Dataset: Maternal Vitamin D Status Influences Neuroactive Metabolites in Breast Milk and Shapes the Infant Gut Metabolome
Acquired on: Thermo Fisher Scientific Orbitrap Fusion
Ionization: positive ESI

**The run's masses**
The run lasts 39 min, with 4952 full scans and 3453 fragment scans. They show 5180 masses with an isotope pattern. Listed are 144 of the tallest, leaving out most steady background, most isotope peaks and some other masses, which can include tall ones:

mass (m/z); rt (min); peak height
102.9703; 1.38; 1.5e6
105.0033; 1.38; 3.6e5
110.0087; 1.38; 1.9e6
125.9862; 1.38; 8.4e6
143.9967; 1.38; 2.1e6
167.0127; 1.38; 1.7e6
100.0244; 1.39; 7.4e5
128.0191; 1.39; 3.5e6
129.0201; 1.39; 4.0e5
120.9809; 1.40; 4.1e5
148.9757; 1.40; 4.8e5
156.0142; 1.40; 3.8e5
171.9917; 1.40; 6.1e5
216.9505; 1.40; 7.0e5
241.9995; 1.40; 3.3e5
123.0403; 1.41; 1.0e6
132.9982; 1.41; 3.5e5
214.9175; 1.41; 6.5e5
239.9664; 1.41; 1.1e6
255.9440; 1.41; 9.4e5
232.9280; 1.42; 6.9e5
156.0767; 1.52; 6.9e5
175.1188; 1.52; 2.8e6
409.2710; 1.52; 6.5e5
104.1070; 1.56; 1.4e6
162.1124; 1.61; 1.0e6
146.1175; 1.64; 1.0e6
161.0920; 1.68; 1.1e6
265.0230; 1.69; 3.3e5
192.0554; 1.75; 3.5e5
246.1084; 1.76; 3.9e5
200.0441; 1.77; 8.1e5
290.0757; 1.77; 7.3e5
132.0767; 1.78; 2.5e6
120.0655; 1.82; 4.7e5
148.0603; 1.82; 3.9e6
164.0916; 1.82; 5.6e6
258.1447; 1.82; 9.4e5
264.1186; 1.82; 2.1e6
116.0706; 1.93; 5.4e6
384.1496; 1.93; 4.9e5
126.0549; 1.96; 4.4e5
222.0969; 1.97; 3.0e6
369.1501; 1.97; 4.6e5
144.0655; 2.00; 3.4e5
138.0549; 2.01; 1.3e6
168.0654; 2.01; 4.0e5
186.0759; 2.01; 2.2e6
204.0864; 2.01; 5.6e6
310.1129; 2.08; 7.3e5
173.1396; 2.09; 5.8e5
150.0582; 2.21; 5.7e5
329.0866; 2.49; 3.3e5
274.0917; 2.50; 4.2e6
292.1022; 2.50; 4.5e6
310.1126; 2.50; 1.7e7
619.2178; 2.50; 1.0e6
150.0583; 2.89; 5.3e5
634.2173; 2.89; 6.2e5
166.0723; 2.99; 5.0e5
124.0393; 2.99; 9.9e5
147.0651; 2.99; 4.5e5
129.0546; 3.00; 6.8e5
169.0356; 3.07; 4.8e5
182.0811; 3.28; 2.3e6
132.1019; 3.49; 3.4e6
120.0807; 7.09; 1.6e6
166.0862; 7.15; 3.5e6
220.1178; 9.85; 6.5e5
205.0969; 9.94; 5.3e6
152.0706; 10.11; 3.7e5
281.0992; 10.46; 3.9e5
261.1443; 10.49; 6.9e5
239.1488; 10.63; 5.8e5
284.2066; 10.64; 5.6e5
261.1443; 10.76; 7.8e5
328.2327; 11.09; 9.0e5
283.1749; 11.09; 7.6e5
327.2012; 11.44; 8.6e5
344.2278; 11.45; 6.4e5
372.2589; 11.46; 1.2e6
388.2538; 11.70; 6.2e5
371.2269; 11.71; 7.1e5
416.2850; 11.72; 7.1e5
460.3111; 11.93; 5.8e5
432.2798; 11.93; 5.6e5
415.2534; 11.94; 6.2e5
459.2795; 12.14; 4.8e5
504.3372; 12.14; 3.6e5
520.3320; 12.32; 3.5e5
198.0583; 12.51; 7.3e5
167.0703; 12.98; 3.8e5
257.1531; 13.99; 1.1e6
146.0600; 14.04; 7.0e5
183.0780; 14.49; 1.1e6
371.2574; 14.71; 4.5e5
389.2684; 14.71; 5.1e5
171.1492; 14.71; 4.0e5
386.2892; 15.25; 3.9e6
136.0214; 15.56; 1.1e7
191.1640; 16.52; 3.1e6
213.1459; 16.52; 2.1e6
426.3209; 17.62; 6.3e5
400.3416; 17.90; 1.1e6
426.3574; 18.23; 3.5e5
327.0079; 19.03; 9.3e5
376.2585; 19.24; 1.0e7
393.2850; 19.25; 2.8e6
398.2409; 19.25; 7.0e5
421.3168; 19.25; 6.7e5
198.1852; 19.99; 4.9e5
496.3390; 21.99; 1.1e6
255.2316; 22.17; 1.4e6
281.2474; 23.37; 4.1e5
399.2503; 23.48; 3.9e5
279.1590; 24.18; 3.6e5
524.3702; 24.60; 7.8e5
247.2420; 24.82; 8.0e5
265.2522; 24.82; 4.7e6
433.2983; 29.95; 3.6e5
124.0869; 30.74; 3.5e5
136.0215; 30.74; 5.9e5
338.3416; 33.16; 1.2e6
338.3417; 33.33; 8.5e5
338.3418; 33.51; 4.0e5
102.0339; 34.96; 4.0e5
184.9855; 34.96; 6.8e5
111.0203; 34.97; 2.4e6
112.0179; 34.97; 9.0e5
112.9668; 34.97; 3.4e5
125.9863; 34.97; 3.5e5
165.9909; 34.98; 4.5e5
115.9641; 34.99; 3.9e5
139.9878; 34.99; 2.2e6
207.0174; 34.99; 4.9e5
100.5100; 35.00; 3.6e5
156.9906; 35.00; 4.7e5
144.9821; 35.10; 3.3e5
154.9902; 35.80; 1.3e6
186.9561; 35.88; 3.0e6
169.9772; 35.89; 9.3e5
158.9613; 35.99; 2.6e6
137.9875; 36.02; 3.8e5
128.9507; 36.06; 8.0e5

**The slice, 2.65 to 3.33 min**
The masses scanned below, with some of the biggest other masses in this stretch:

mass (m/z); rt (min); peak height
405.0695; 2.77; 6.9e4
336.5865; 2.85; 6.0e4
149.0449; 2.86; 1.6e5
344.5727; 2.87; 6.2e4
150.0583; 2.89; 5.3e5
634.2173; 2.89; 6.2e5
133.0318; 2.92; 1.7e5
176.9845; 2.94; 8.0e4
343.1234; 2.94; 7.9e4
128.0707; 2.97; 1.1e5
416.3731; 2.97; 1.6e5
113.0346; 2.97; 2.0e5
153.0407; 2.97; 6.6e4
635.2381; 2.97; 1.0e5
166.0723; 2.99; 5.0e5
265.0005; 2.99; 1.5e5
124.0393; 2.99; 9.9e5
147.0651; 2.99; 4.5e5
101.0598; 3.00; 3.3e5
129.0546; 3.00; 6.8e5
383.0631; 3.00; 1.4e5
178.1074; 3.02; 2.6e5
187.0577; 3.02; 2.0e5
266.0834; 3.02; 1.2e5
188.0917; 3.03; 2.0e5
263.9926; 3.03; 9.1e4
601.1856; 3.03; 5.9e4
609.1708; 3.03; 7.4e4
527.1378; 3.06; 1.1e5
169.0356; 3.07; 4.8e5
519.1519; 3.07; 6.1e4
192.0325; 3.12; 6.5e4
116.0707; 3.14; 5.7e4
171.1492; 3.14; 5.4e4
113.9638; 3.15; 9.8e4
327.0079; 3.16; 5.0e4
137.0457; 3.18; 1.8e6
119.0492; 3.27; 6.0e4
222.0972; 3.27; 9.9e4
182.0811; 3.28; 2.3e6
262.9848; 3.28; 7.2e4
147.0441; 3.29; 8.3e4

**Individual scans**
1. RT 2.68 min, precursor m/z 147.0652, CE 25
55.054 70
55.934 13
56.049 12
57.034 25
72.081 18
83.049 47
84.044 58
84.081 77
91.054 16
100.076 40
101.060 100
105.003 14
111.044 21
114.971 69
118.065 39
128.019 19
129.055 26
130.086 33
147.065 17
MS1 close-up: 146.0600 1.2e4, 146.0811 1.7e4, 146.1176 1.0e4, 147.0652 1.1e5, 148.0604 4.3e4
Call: Precursor loses H2O to 129.055, 2 H2O to 111.044, CH2O2 to 101.060, CH2O2 + H2O to 83.049. Low-mass fragments fit 129.055 C6H9O3+, 101.060 C5H9O2+, 84.081 C5H10N+, 84.044 C4H6NO+, 83.049 C5H7O+, 57.034 C3H5O+, 56.049 C3H6N+, 55.054 C4H7+. Often a marker: 84.081 (lysine or pipecolate immonium), 84.044 (glutamate or glutamine fragment); isomers are possible.

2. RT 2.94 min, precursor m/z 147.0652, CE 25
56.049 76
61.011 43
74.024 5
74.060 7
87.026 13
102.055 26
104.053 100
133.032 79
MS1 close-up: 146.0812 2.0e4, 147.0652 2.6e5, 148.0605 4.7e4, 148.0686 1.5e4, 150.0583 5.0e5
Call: C6H11O4+; most likely C6H10O4 as [M+H]+. No structure assigned. Some main peaks are unassigned, so the spectrum may be mixed.

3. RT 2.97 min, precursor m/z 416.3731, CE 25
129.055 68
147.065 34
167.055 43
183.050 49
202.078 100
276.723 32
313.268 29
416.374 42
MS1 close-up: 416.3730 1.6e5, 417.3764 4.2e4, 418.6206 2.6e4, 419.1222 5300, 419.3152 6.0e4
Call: Best ion formula, uncertain: C24H50NO4+. A better scan would help confirm this.

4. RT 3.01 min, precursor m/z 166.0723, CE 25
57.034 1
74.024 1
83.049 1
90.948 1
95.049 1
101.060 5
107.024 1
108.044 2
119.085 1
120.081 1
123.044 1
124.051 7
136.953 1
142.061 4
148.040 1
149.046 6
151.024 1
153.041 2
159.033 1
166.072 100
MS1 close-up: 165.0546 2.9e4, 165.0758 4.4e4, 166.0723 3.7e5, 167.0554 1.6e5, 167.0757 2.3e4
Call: C6H8N5O+; most likely C6H7N5O as [M+H]+. No structure assigned.

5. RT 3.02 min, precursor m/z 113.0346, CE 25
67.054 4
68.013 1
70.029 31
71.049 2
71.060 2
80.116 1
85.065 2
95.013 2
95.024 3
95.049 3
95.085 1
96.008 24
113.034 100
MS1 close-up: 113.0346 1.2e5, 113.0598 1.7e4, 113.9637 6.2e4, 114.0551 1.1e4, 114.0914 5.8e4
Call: [M+H]+ of C4H4N2O2; probably Uracil, O=c1cc[nH]c(=O)[nH]1 or a near isomer. Likely class: Diazines.
Assigned peaks: 68.013 C3H2NO+; 70.029 C3H4NO+; 95.024 C4H3N2O+; 96.008 C4H2NO2+; 113.034 precursor
Ranked candidates for C4H4N2O2 [M+H]+: Uracil, O=c1cc[nH]c(=O)[nH]1 40%; other 60%

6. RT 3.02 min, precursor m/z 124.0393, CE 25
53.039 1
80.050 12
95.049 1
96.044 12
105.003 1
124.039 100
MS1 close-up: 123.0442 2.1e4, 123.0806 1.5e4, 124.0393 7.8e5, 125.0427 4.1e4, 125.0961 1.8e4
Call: C6H6NO2+; most likely C6H5NO2 as [M+H]+. No structure assigned.
Assigned peaks: 53.039 C4H5+; 80.050 C5H6N+; 96.044 C5H6NO+; 124.039 precursor
Ranked candidates for C6H5NO2 [M+H]+: nicotinic acid, O=C(O)c1cccnc1 48%; Isonicotinic acid, O=C(O)c1ccncc1 26%; other 26%

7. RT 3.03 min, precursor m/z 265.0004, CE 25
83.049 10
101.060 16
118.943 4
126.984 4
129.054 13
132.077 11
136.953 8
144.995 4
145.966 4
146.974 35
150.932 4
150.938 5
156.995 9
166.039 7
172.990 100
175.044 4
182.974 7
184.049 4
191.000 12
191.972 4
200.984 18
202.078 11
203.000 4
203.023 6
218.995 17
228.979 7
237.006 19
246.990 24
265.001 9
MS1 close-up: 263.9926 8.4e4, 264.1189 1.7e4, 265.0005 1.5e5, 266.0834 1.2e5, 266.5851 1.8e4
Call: Precursor loses H2O to 246.990, CO to 237.006, CH2O2 to 218.995, CH2O2 + H2O to 200.984. Low-mass fragments fit 129.054 C6H9O3+, 83.049 C5H7O+.

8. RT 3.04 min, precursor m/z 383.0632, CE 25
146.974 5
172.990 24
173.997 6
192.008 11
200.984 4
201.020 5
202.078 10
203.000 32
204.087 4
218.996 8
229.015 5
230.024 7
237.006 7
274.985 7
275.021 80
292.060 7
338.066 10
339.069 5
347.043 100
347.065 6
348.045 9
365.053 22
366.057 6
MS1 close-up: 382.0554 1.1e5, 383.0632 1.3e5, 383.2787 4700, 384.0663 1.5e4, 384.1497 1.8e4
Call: Precursor loses H2O to 365.053, 2 H2O to 347.043, C6H12O6 to 203.000. Candidate ion formulas, none certain: C15H16N2O8P+ 0.89. The first would be C15H15N2O8P as [M+H]+. Under C15H16N2O8P+: assigned product ions: 365.053 C15H14N2O7P+, 347.043 C15H12N2O6P+, 275.021 C12H8N2O4P+, 237.006 C9H6N2O4P+.

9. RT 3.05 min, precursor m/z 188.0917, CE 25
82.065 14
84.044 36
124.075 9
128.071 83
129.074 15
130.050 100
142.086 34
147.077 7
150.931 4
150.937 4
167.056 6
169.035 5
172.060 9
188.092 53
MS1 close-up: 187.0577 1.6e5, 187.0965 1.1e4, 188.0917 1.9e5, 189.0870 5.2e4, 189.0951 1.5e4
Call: C8H14NO4+; most likely C8H13NO4 as [M+H]+. No structure assigned.
Assigned peaks: 82.065 C5H8N+; 84.044 C4H6NO+; 124.075 C7H10NO+; 128.071 C6H10NO2+; 130.050 C5H8NO3+; 142.086 C7H12NO2+; 172.060 C7H10NO4+; 188.092 precursor

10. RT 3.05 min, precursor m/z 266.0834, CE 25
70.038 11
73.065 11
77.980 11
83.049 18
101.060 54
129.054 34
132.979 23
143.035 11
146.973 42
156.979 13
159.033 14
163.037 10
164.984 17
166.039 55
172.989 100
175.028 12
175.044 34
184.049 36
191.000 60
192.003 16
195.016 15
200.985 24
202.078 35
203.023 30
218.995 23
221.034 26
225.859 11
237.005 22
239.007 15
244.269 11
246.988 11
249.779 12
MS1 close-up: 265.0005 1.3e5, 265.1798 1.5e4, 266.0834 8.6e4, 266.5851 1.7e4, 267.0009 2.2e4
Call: Low-mass fragments fit 129.054 C6H9O3+, 101.060 C5H9O2+, 83.049 C5H7O+, 73.065 C4H9O+.

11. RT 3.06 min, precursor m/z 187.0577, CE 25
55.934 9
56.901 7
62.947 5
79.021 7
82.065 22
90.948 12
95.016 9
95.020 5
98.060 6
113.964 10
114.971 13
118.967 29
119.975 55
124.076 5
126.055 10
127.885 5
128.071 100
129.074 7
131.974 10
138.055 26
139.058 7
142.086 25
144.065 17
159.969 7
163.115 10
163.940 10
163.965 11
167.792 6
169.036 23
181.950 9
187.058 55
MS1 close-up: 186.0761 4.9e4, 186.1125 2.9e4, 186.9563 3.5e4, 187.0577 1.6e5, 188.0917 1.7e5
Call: Best ion formula, uncertain: C6H12NaO5+. This spectrum alone may not be enough to confirm it. Some main peaks are unassigned, so the spectrum may be mixed.

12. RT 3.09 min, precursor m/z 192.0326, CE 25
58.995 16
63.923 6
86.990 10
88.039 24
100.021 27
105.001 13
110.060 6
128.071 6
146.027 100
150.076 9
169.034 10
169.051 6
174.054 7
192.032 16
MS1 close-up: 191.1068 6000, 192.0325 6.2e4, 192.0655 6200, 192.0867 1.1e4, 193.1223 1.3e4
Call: Tentatively 2-methyl-1,3-thiazolidine-2,4-dicarboxylic acid, CC1(C(=O)O)NC(C(=O)O)CS1 (C6H9NO4S, [M+H]+). Likely class: Carboxylic acids and derivatives.
Assigned peaks: 58.995 C2H3S+; 86.990 C3H3OS+; 88.039 C3H6NO2+; 100.021 C4H6NS+; 105.001 C3H5O2S+; 110.060 C6H8NO+; 128.071 C6H10NO2+; 146.027 C5H8NO2S+; 192.032 precursor
Ranked candidates for C6H9NO4S [M+H]+: 2-methyl-1,3-thiazolidine-2,4-dicarboxylic acid, CC1(C(=O)O)NC(C(=O)O)CS1 58%; 2-(carboxymethyl)-1,3-thiazolidine-4-carboxylic acid, O=C(O)CC1NC(C(=O)O)CS1 6%; thiomorpholine-3,5-dicarboxylic acid, O=C(O)C1CSCC(C(=O)O)N1 6%; thiomorpholine-2,5-dicarboxylic acid, O=C(O)C1CSC(C(=O)O)CN1 5%; 2-methyl-1,3-thiazolidine-2,5-dicarboxylic acid, CC1(C(=O)O)NCC(C(=O)O)S1 4%; other 21%

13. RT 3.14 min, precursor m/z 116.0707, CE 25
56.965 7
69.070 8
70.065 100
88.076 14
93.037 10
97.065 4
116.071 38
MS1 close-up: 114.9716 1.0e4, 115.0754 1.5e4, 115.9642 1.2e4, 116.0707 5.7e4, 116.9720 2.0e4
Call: [M+H]+ of C5H9NO2; probably Proline, O=C(O)C1CCCN1 or a near isomer.
Assigned peaks: 70.065 C4H8N+; 88.076 C4H10NO+; 116.071 precursor
Ranked candidates for C5H9NO2 [M+H]+: Proline, O=C(O)C1CCCN1 47%; other 53%

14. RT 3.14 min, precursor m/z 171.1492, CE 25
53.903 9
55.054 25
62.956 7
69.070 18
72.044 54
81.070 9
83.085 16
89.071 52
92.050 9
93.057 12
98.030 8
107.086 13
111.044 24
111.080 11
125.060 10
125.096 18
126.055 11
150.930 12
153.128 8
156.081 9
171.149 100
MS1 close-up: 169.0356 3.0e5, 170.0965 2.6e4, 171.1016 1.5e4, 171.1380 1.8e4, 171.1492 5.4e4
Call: C9H19N2O+; most likely C9H18N2O as [M+H]+. No structure assigned. The spectrum may be mixed.
Assigned peaks: 55.054 C4H7+; 69.070 C5H9+; 72.044 C3H6NO+; 81.070 C6H9+; 83.085 C6H11+; 89.071 C3H9N2O+; 92.050 C6H6N+; 93.057 C6H7N+•; 107.086 C8H11+; 111.080 C7H11O+; 125.096 C8H13O+; 171.149 precursor
Ranked candidates for C9H18N2O [M+H]+: 3-Cyclohexyl-1,1-dimethylurea, CN(C)C(=O)NC1CCCCC1 31%; other 69%

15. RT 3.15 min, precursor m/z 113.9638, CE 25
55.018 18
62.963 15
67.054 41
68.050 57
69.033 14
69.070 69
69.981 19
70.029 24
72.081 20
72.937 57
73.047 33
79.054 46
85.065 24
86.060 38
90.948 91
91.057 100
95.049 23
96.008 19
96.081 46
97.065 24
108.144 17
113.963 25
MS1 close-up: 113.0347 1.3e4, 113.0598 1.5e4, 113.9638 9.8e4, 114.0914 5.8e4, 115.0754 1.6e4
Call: Unknown.

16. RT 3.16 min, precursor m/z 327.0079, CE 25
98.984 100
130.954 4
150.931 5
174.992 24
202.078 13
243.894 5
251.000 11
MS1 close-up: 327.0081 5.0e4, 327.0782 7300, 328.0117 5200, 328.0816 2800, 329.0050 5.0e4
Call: Best ion formula, uncertain: C9H19Cl3O4P+.
Ranked candidates for C9H18Cl3O4P [M+H]+: Tris(2-chloropropyl) phosphate, CC(Cl)COP(=O)(OCC(C)Cl)OCC(C)Cl 21%; Tris(1-chloro-2-propyl)phosphate, CC(CCl)OP(=O)(OC(C)CCl)OC(C)CCl 17%; bis(1-chloropropan-2-yl) 2-chloropropyl phosphate, CC(Cl)COP(=O)(OC(C)CCl)OC(C)CCl 6%; 1-chloropropan-2-yl bis(2-chloropropyl) phosphate, CC(Cl)COP(=O)(OCC(C)Cl)OC(C)CCl 4%; Tris(3-chloropropyl) phosphate, O=P(OCCCCl)(OCCCCl)OCCCCl 4%; other 48%

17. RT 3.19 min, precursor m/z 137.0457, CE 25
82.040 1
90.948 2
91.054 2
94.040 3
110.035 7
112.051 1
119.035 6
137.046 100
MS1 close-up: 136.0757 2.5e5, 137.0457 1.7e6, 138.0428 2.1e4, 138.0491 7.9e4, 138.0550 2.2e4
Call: Likely Hypoxanthine, Oc1ncnc2nc[nH]c12 (C5H4N4O, [M+H]+). Likely class: Imidazopyrimidines.
Assigned peaks: 82.040 C3H4N3+; 94.040 C4H4N3+; 110.035 C4H4N3O+; 119.035 C5H3N4+; 137.046 precursor
Ranked candidates for C5H4N4O [M+H]+: Hypoxanthine, Oc1ncnc2nc[nH]c12 87%; other 13%

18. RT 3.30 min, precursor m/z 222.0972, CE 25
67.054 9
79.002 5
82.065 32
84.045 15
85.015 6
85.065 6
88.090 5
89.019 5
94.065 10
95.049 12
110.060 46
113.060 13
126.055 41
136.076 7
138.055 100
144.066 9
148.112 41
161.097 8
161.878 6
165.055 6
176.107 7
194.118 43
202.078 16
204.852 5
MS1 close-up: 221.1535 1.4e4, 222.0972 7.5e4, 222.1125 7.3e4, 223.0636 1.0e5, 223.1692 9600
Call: Tentatively N-acetylglucosamine, CC(=O)NC1C(O)OC(CO)C(O)C1O or a related isomer (C8H15NO6, [M+H]+). Likely class: Organooxygen compounds. The spectrum may be mixed.
Assigned peaks: 67.054 C5H7+; 82.065 C5H8N+; 84.045 C4H6NO+; 85.065 C5H9O+; 94.065 C6H8N+; 95.049 C6H7O+; 110.060 C6H8NO+; 113.060 C6H9O2+; 126.055 C6H8NO2+; 138.055 C7H8NO2+; 144.066 C6H10NO3+
Ranked candidates for C8H15NO6 [M+H]+: N-acetylglucosamine, CC(=O)NC1C(O)OC(CO)C(O)C1O 26%; N-Acetyl-D-Mannosamine, CC(=O)NC(C=O)C(O)C(O)C(O)CO 12%; other 62%

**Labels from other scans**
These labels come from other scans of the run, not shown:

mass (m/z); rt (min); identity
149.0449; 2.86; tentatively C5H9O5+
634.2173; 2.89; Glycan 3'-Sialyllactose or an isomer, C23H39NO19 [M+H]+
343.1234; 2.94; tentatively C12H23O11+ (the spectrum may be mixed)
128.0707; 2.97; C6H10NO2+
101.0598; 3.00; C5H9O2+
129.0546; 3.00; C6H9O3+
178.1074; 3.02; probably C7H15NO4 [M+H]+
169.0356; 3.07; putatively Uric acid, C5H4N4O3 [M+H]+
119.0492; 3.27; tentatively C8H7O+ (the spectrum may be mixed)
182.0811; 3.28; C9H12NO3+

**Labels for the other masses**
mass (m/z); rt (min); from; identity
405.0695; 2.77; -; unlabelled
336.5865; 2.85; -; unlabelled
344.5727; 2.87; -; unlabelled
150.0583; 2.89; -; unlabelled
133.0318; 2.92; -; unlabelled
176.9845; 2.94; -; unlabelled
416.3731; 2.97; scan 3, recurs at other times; tentatively C24H50NO4+ (perhaps background, or a peak's tail)
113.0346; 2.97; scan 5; likely Uracil or an isomer, C4H4N2O2 [M+H]+
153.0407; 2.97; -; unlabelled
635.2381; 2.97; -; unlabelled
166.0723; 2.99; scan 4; probably C6H7N5O [M+H]+
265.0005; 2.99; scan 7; unlabelled
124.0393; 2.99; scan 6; probably C6H5NO2 [M+H]+
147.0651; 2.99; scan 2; probably C6H10O4 [M+H]+ (the spectrum may be mixed)
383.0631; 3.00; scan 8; unlabelled
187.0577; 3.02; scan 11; tentatively C6H12NaO5+ (the spectrum may be mixed)
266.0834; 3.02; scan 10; unlabelled
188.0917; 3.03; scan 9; probably C8H13NO4 [M+H]+
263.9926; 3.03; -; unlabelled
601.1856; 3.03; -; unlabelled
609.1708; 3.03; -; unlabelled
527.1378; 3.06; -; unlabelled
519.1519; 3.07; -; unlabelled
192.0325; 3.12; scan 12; tentatively 2-methyl-1,3-thiazolidine-2,4-dicarboxylic acid, C6H9NO4S [M+H]+
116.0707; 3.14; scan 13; likely Proline or an isomer, C5H9NO2 [M+H]+
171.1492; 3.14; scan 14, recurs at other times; probably C9H18N2O [M+H]+ (the spectrum may be mixed) (perhaps background, or a peak's tail)
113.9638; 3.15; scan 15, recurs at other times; unlabelled (perhaps background, or a peak's tail)
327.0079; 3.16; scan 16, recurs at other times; tentatively C9H19Cl3O4P+ (perhaps background, or a peak's tail)
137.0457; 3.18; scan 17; likely Hypoxanthine, C5H4N4O [M+H]+
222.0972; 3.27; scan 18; tentatively N-acetylglucosamine or an isomer, C8H15NO6 [M+H]+ (the spectrum may be mixed)
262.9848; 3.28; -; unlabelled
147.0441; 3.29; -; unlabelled